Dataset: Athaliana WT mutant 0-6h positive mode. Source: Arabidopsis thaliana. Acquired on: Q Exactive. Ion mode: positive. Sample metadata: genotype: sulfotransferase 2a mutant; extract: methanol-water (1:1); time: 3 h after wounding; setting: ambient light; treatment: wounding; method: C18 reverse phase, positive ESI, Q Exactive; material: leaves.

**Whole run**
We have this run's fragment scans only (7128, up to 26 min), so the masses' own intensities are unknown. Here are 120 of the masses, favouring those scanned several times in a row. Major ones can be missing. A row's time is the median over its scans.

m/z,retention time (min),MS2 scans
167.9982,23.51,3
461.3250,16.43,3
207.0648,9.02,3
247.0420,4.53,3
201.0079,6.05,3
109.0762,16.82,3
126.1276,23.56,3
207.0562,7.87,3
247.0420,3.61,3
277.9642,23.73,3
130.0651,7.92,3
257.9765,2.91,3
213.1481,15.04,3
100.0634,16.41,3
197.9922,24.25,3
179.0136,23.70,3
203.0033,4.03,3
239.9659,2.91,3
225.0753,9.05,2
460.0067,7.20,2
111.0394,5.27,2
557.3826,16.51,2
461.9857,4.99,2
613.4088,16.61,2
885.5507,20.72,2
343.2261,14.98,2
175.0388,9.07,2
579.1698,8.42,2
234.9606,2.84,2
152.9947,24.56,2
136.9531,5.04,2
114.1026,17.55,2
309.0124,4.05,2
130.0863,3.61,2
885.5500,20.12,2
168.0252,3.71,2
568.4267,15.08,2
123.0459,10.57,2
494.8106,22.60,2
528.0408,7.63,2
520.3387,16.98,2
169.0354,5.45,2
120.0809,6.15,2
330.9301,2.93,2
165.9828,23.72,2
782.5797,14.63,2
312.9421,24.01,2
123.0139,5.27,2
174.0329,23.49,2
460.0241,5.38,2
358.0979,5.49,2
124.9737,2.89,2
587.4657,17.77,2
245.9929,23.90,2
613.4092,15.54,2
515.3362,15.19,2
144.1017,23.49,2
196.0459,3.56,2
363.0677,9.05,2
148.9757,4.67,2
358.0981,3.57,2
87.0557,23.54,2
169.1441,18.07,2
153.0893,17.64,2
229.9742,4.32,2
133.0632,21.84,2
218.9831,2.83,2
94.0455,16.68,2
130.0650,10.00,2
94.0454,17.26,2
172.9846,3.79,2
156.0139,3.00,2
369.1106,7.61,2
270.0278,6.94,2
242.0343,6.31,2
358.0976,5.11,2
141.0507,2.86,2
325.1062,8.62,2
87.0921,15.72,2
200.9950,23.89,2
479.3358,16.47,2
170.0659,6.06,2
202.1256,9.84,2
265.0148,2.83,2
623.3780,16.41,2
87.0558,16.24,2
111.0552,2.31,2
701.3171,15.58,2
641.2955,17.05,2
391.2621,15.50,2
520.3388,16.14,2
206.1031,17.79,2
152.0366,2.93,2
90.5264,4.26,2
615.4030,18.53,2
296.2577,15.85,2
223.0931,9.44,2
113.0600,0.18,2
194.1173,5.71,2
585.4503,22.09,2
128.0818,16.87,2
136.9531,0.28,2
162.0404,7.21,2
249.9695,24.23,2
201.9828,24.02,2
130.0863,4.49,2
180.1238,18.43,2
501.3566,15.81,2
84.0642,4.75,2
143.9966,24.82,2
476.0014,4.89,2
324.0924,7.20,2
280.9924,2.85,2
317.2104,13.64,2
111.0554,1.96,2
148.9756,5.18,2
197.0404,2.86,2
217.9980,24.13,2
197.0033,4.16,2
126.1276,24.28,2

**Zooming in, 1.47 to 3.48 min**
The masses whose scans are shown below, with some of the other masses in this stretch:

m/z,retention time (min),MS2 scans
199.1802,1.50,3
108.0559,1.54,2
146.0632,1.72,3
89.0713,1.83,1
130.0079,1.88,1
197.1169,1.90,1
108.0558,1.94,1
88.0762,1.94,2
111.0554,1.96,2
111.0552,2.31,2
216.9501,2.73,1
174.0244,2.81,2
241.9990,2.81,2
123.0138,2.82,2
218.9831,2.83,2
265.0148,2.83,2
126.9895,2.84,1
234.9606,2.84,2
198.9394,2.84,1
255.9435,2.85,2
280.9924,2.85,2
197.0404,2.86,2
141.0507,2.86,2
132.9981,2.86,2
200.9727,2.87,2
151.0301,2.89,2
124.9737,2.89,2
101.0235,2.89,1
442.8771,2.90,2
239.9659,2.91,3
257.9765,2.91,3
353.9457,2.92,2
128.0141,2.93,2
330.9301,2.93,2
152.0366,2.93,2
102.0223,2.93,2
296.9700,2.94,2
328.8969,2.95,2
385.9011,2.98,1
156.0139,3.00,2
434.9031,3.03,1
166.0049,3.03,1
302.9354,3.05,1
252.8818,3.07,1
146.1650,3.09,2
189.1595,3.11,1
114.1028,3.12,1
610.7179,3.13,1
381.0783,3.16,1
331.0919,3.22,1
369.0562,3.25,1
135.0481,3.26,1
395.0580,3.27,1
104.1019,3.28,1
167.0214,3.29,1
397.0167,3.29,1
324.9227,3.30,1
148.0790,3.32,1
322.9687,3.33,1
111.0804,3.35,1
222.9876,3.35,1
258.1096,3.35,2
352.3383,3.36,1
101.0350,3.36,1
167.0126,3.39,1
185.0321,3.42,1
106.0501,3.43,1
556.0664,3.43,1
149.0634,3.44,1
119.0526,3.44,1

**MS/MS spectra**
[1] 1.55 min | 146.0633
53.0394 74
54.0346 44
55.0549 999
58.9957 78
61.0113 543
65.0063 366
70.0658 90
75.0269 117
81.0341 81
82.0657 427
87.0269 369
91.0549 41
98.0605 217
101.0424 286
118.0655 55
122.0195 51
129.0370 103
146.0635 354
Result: Ion formula C6H12NOS+; adduct and structure open. Estimated probability 1.00. Likely class: Sulfoxides.
Peak formulas, by exact mass:
- 146.0635: precursor
- 129.0370: C6H9OS+ (loss of NH3)
- 101.0424: C5H9S+ (loss of CH3NO)
- 98.0605: C5H8NO+ (loss of CH4S)
- 87.0269: C4H7S+ (loss of C2H5NO)
- 82.0657: C5H8N+ (loss of CH4OS)
- 81.0341: C5H5O+
- 75.0269: C3H7S+ (loss of C3H5NO)
- 70.0658: C4H8N+ (loss of C2H4OS)
- 65.0063: CH5OS+ (loss of C5H7N)
- 61.0113: C2H5S+ (loss of C4H7NO)
- 58.9957: C2H3S+ (loss of C4H9NO)
- 55.0549: C4H7+ (loss of C2H5NOS)
- 54.0346: C3H4N+ (loss of C3H8OS)
- 53.0394: C4H5+ (loss of C2H7NOS)

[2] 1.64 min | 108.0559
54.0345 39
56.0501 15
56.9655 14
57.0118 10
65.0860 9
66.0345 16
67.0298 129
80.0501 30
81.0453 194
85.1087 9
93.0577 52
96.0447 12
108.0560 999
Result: Ion formula C5H6N3+; adduct and structure open. Estimated probability 0.98.
Peak formulas, by exact mass:
- 108.0560: precursor
- 81.0453: C4H5N2+ (loss of HCN)
- 67.0298: C3H3N2+ (loss of C2H3N)
- 66.0345: C4H4N+ (loss of CH2N2)
- 54.0345: C3H4N+ (loss of C2H2N2)

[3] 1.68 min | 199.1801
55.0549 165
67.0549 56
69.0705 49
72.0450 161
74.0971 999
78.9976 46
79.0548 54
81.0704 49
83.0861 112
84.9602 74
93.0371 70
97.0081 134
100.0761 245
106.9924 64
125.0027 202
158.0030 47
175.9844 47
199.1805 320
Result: Ion C11H23N2O+, likely [M+H]+ of C11H22N2O; structure open. Estimated probability 0.95.
Chance of each structure for C11H22N2O [M+H]+:
- 3-cyclohexyl-1,1-diethylurea, CCN(CC)C(=O)NC1CCCCC1 25%
- 3-(cyclopentylmethyl)-1,1-diethylurea, CCN(CC)C(=O)NCC1CCCC1 4%
- something else 71%
Peak formulas, by exact mass:
- 199.1805: precursor
- 100.0761: C5H10NO+ (loss of C6H13N)
- 83.0861: C6H11+
- 81.0704: C6H9+
- 79.0548: C6H7+
- 74.0971: C4H12N+
- 72.0450: C3H6NO+
- 69.0705: C5H9+
- 67.0549: C5H7+
- 55.0549: C4H7+

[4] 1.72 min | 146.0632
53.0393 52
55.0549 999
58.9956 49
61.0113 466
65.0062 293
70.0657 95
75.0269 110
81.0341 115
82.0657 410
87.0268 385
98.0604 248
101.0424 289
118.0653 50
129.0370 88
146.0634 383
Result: Ion formula C6H12NOS+; adduct and structure open. Estimated probability 1.00.
Peak formulas, by exact mass:
- 146.0634: precursor
- 129.0370: C6H9OS+ (loss of NH3)
- 101.0424: C5H9S+ (loss of CH3NO)
- 98.0604: C5H8NO+ (loss of CH4S)
- 87.0268: C4H7S+ (loss of C2H5NO)
- 82.0657: C5H8N+ (loss of CH4OS)
- 81.0341: C5H5O+
- 75.0269: C3H7S+ (loss of C3H5NO)
- 70.0657: C4H8N+ (loss of C2H4OS)
- 65.0062: CH5OS+ (loss of C5H7N)
- 61.0113: C2H5S+ (loss of C4H7NO)
- 58.9956: C2H3S+ (loss of C4H9NO)
- 55.0549: C4H7+ (loss of C2H5NOS)
- 53.0393: C4H5+ (loss of C2H7NOS)

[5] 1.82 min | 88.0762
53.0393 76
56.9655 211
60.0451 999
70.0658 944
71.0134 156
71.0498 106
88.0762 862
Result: Ion C4H10NO+, likely [M+H]+ of C4H9NO; structure open. Estimated probability 0.91.
Chance of each structure for C4H9NO [M+H]+:
- N-ethylacetamide, CCNC(C)=O 41%
- 3-methylazetidin-2-ol, CC1CNC1O 6%
- 1-methylazetidin-2-ol, CN1CCC1O 6%
- 2-methylazetidin-2-ol, CC1(O)CCN1 4%
- something else 43%
Peak formulas, by exact mass:
- 88.0762: precursor
- 71.0498: C4H7O+ (loss of NH3)
- 70.0658: C4H8N+ (loss of H2O)
- 60.0451: C2H6NO+ (loss of C2H4)
- 53.0393: C4H5+ (loss of H2O + NH3)

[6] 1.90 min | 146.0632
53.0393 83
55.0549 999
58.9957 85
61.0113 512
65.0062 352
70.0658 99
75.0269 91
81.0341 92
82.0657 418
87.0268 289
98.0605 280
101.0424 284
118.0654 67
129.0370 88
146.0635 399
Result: Ion formula C6H12NOS+; adduct and structure open. Estimated probability 1.00. Likely class: Sulfoxides.
Peak formulas, by exact mass:
- 146.0635: precursor
- 129.0370: C6H9OS+ (loss of NH3)
- 101.0424: C5H9S+ (loss of CH3NO)
- 98.0605: C5H8NO+ (loss of CH4S)
- 87.0268: C4H7S+ (loss of C2H5NO)
- 82.0657: C5H8N+ (loss of CH4OS)
- 81.0341: C5H5O+
- 75.0269: C3H7S+ (loss of C3H5NO)
- 70.0658: C4H8N+ (loss of C2H4OS)
- 65.0062: CH5OS+ (loss of C5H7N)
- 61.0113: C2H5S+ (loss of C4H7NO)
- 58.9957: C2H3S+ (loss of C4H9NO)
- 55.0549: C4H7+ (loss of C2H5NOS)
- 53.0393: C4H5+ (loss of C2H7NOS)

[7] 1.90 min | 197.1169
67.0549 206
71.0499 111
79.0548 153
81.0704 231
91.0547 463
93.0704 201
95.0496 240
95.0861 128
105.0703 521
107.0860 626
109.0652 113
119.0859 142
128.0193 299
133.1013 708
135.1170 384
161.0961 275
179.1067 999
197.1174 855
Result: Level 3: C11H16O3 | [M+H]+ | Loliolide or isomer | CC1(C)CC(O)CC2(C)OC(=O)C=C12.
Peak formulas, by exact mass:
- 197.1174: precursor
- 179.1067: C11H15O2+ (loss of H2O)
- 161.0961: C11H13O+ (loss of 2 H2O)
- 135.1170: C10H15+ (loss of CH2O3)
- 133.1013: C10H13+ (loss of CH2O2 + H2O)
- 119.0859: C9H11+ (loss of C2H6O3)
- 109.0652: C7H9O+ (loss of C4H8O2)
- 107.0860: C8H11+ (loss of C3H6O3)
- 105.0703: C8H9+ (loss of C3H8O3)
- 95.0861: C7H11+
- 95.0496: C6H7O+
- 93.0704: C7H9+
- 91.0547: C7H7+
- 81.0704: C6H9+
- 79.0548: C6H7+

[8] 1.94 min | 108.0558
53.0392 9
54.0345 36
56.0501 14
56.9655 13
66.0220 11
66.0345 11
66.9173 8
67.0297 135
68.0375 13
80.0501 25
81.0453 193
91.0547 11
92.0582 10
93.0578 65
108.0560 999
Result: Ion formula C5H6N3+; adduct and structure open. Estimated probability 0.98.
Peak formulas, by exact mass:
- 108.0560: precursor
- 81.0453: C4H5N2+ (loss of HCN)
- 67.0297: C3H3N2+ (loss of C2H3N)
- 66.0345: C4H4N+ (loss of CH2N2)
- 54.0345: C3H4N+ (loss of C2H2N2)
- 53.0392: C4H5+ (loss of CHN3)

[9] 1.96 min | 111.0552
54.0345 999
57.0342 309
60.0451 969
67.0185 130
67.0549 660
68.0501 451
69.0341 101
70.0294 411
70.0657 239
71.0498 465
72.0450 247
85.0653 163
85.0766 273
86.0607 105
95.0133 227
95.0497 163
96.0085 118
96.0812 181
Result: Ion formula C5H7N2O+; adduct and structure open. Estimated probability 0.99.
Peak formulas, by exact mass:
- 72.0450: C3H6NO+ (loss of C2HN)
- 71.0498: C4H7O+ (loss of CN2)
- 70.0294: C3H4NO+ (loss of C2H3N)
- 69.0341: C4H5O+ (loss of CH2N2)
- 68.0501: C4H6N+ (loss of HNCO)
- 67.0185: C4H3O+ (loss of CH4N2)
- 57.0342: C3H5O+ (loss of C2H2N2)
- 54.0345: C3H4N+ (loss of C2H3NO)

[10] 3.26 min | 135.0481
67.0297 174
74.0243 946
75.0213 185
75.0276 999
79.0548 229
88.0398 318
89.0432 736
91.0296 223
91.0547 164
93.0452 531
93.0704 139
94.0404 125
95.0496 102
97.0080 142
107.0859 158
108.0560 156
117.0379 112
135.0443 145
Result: Ion formula C4H8NO4+; adduct and structure open. The selected precursor is its M+1 isotope peak.

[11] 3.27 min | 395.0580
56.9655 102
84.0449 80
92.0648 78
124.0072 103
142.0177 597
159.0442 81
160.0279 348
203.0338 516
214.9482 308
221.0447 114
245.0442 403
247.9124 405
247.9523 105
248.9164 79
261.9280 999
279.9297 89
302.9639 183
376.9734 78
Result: Reads as inorganic or metal-containing ion. Estimated probability 0.80.

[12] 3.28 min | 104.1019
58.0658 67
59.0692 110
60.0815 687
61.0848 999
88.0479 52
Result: No confident match or formula.

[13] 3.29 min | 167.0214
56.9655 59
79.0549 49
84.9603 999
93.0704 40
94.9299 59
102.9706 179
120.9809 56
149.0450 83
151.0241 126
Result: Likely calcium adduct ion: CaCH9N3O4+. Estimated probability 0.60.

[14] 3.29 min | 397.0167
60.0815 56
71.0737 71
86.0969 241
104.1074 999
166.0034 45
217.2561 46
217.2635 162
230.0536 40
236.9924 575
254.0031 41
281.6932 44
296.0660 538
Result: Low-mass fragments fit 104.1074 C5H14NO+, 86.0969 C5H12N+, 60.0815 C3H10N+. Possible markers: 104.1074 (choline), 86.0969 (leucine or isoleucine immonium).

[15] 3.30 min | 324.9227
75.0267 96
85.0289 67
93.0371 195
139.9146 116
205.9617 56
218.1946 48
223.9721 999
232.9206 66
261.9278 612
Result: Reads as inorganic or metal-containing ion. Estimated probability 0.80.

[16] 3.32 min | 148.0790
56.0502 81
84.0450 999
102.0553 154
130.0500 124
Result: Low-mass fragments fit 56.0502 C3H6N+. Formula candidates: C6H14NOS+, score 0.43.

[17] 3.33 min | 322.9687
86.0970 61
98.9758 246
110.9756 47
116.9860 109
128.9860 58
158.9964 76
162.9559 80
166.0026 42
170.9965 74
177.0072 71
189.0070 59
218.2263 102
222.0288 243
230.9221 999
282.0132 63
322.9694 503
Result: Reads as inorganic or metal-containing ion. A better scan would help confirm this. Estimated probability 0.78.

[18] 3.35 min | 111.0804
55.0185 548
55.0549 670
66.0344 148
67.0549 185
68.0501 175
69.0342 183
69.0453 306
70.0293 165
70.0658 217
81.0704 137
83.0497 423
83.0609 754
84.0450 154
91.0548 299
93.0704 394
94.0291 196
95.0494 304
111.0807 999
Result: Losses from the precursor: H2O to 93.0704, C2H4 to 83.0497, C3H6 to 69.0342, C4H8 to 55.0185. Low-mass fragments fit 95.0494 C6H7O+, 93.0704 C7H9+, 83.0609 C4H7N2+, 83.0497 C5H7O+, 81.0704 C6H9+, 70.0658 C4H8N+, 69.0453 C3H5N2+, 69.0342 C4H5O+, 68.0501 C4H6N+, 67.0549 C5H7+, 66.0344 C4H4N+, 55.0549 C4H7+, 55.0185 C3H3O+. Possible markers: 70.0658 (proline immonium).

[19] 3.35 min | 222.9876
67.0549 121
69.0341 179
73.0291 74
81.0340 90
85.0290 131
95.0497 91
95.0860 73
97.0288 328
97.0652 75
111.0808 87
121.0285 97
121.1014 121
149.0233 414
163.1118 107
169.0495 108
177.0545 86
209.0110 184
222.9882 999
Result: Unknown.

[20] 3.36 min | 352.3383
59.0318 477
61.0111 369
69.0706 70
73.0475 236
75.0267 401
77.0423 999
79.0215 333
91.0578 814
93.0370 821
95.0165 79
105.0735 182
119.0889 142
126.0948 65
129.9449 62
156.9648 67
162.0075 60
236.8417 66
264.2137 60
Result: Low-mass fragments fit 69.0706 C5H9+.

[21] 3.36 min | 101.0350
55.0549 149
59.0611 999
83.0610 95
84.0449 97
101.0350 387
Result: No confident match or formula.

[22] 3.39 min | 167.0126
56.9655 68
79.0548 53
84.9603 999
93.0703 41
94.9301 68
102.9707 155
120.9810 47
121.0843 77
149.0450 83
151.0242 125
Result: Likely calcium adduct ion: CaC5H7N2O2+. Estimated probability 0.59.

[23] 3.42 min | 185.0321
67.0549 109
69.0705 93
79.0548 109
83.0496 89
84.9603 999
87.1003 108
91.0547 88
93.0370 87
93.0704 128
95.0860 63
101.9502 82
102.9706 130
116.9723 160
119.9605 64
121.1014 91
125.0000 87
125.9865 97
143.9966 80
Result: Ion formula probably C5H10KN2O3+. Another ion of the same compound would help confirm this. Much of the strong signal is not assigned to this ion.

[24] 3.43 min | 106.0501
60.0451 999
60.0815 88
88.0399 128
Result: [M+H]+ of C3H7NO3; a weak lead is SERINE, NC(CO)C(=O)O or something close to it. Estimated probability 0.52.
Chance of each structure for C3H7NO3 [M+H]+:
- SERINE, NC(CO)C(=O)O 42%
- something else 58%
Peak formulas, by exact mass:
- 88.0399: C3H6NO2+ (loss of H2O)
- 60.0451: C2H6NO+ (loss of CH2O2)

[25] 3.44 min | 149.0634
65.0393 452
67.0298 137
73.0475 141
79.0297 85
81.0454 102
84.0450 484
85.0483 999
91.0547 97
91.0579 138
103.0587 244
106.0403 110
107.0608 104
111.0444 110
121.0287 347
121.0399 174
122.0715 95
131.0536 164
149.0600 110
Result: Ion formula C5H10NO4+; adduct and structure open. The selected precursor is its M+1 isotope peak.

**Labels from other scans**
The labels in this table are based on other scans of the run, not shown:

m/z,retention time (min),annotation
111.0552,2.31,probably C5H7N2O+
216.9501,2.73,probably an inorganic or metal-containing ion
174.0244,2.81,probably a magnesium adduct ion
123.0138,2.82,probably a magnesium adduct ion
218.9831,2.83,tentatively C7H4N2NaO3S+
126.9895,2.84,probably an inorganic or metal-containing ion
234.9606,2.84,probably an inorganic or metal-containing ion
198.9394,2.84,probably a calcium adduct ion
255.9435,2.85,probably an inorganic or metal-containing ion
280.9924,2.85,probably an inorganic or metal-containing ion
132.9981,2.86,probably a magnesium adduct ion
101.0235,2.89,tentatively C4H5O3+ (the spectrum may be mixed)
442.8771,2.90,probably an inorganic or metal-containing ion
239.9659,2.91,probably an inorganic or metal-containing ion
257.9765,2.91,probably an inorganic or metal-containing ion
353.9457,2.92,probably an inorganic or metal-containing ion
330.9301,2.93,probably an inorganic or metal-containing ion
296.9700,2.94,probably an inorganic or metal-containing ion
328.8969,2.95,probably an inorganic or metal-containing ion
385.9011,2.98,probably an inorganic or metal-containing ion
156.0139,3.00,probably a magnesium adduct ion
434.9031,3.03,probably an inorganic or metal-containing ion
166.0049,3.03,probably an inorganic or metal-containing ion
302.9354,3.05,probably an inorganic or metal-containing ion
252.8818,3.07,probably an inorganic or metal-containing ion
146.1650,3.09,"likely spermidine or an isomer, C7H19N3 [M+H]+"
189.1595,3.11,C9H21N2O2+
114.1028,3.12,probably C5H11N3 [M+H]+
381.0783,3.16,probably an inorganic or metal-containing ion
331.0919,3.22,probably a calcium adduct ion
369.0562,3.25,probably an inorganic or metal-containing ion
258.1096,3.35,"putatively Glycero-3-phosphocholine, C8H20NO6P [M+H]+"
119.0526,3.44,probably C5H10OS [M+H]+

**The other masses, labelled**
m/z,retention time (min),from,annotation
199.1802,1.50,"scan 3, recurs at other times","probably C11H22N2O [M+H]+ (perhaps background, or a peak's tail)"
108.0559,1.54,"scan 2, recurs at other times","C5H6N3+ (perhaps background, or a peak's tail)"
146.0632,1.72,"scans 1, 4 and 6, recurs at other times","C6H12NOS+ (perhaps background, or a peak's tail)"
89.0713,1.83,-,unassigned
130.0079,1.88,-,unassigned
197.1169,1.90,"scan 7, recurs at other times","tentatively Loliolide or an isomer, C11H16O3 [M+H]+ (perhaps background, or a peak's tail)"
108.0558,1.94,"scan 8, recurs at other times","C5H6N3+ (perhaps background, or a peak's tail)"
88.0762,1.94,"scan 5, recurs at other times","probably C4H9NO [M+H]+ (perhaps background, or a peak's tail)"
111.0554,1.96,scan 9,C5H7N2O+
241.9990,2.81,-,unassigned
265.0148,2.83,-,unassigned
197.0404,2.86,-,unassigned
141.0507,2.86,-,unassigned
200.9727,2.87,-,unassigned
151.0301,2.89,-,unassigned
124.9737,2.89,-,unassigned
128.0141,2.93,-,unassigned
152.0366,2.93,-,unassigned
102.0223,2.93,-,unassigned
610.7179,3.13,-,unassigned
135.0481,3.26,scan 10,perhaps an isotope peak of C4H8NO4+
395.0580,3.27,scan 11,probably an inorganic or metal-containing ion
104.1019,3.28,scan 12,unassigned
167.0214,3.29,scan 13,probably a calcium adduct ion
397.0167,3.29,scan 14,unassigned
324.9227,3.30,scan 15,probably an inorganic or metal-containing ion
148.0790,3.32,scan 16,unassigned
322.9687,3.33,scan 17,probably an inorganic or metal-containing ion
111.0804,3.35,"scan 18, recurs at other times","unassigned (perhaps background, or a peak's tail)"
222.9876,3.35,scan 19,unassigned
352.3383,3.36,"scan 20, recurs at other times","unassigned (perhaps background, or a peak's tail)"
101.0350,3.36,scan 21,unassigned
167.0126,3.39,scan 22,probably a calcium adduct ion
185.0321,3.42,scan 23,tentatively C5H10KN2O3+ (the spectrum may be mixed)
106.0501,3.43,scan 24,"tentatively SERINE or an isomer, C3H7NO3 [M+H]+"
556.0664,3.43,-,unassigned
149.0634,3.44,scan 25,perhaps an isotope peak of C5H10NO4+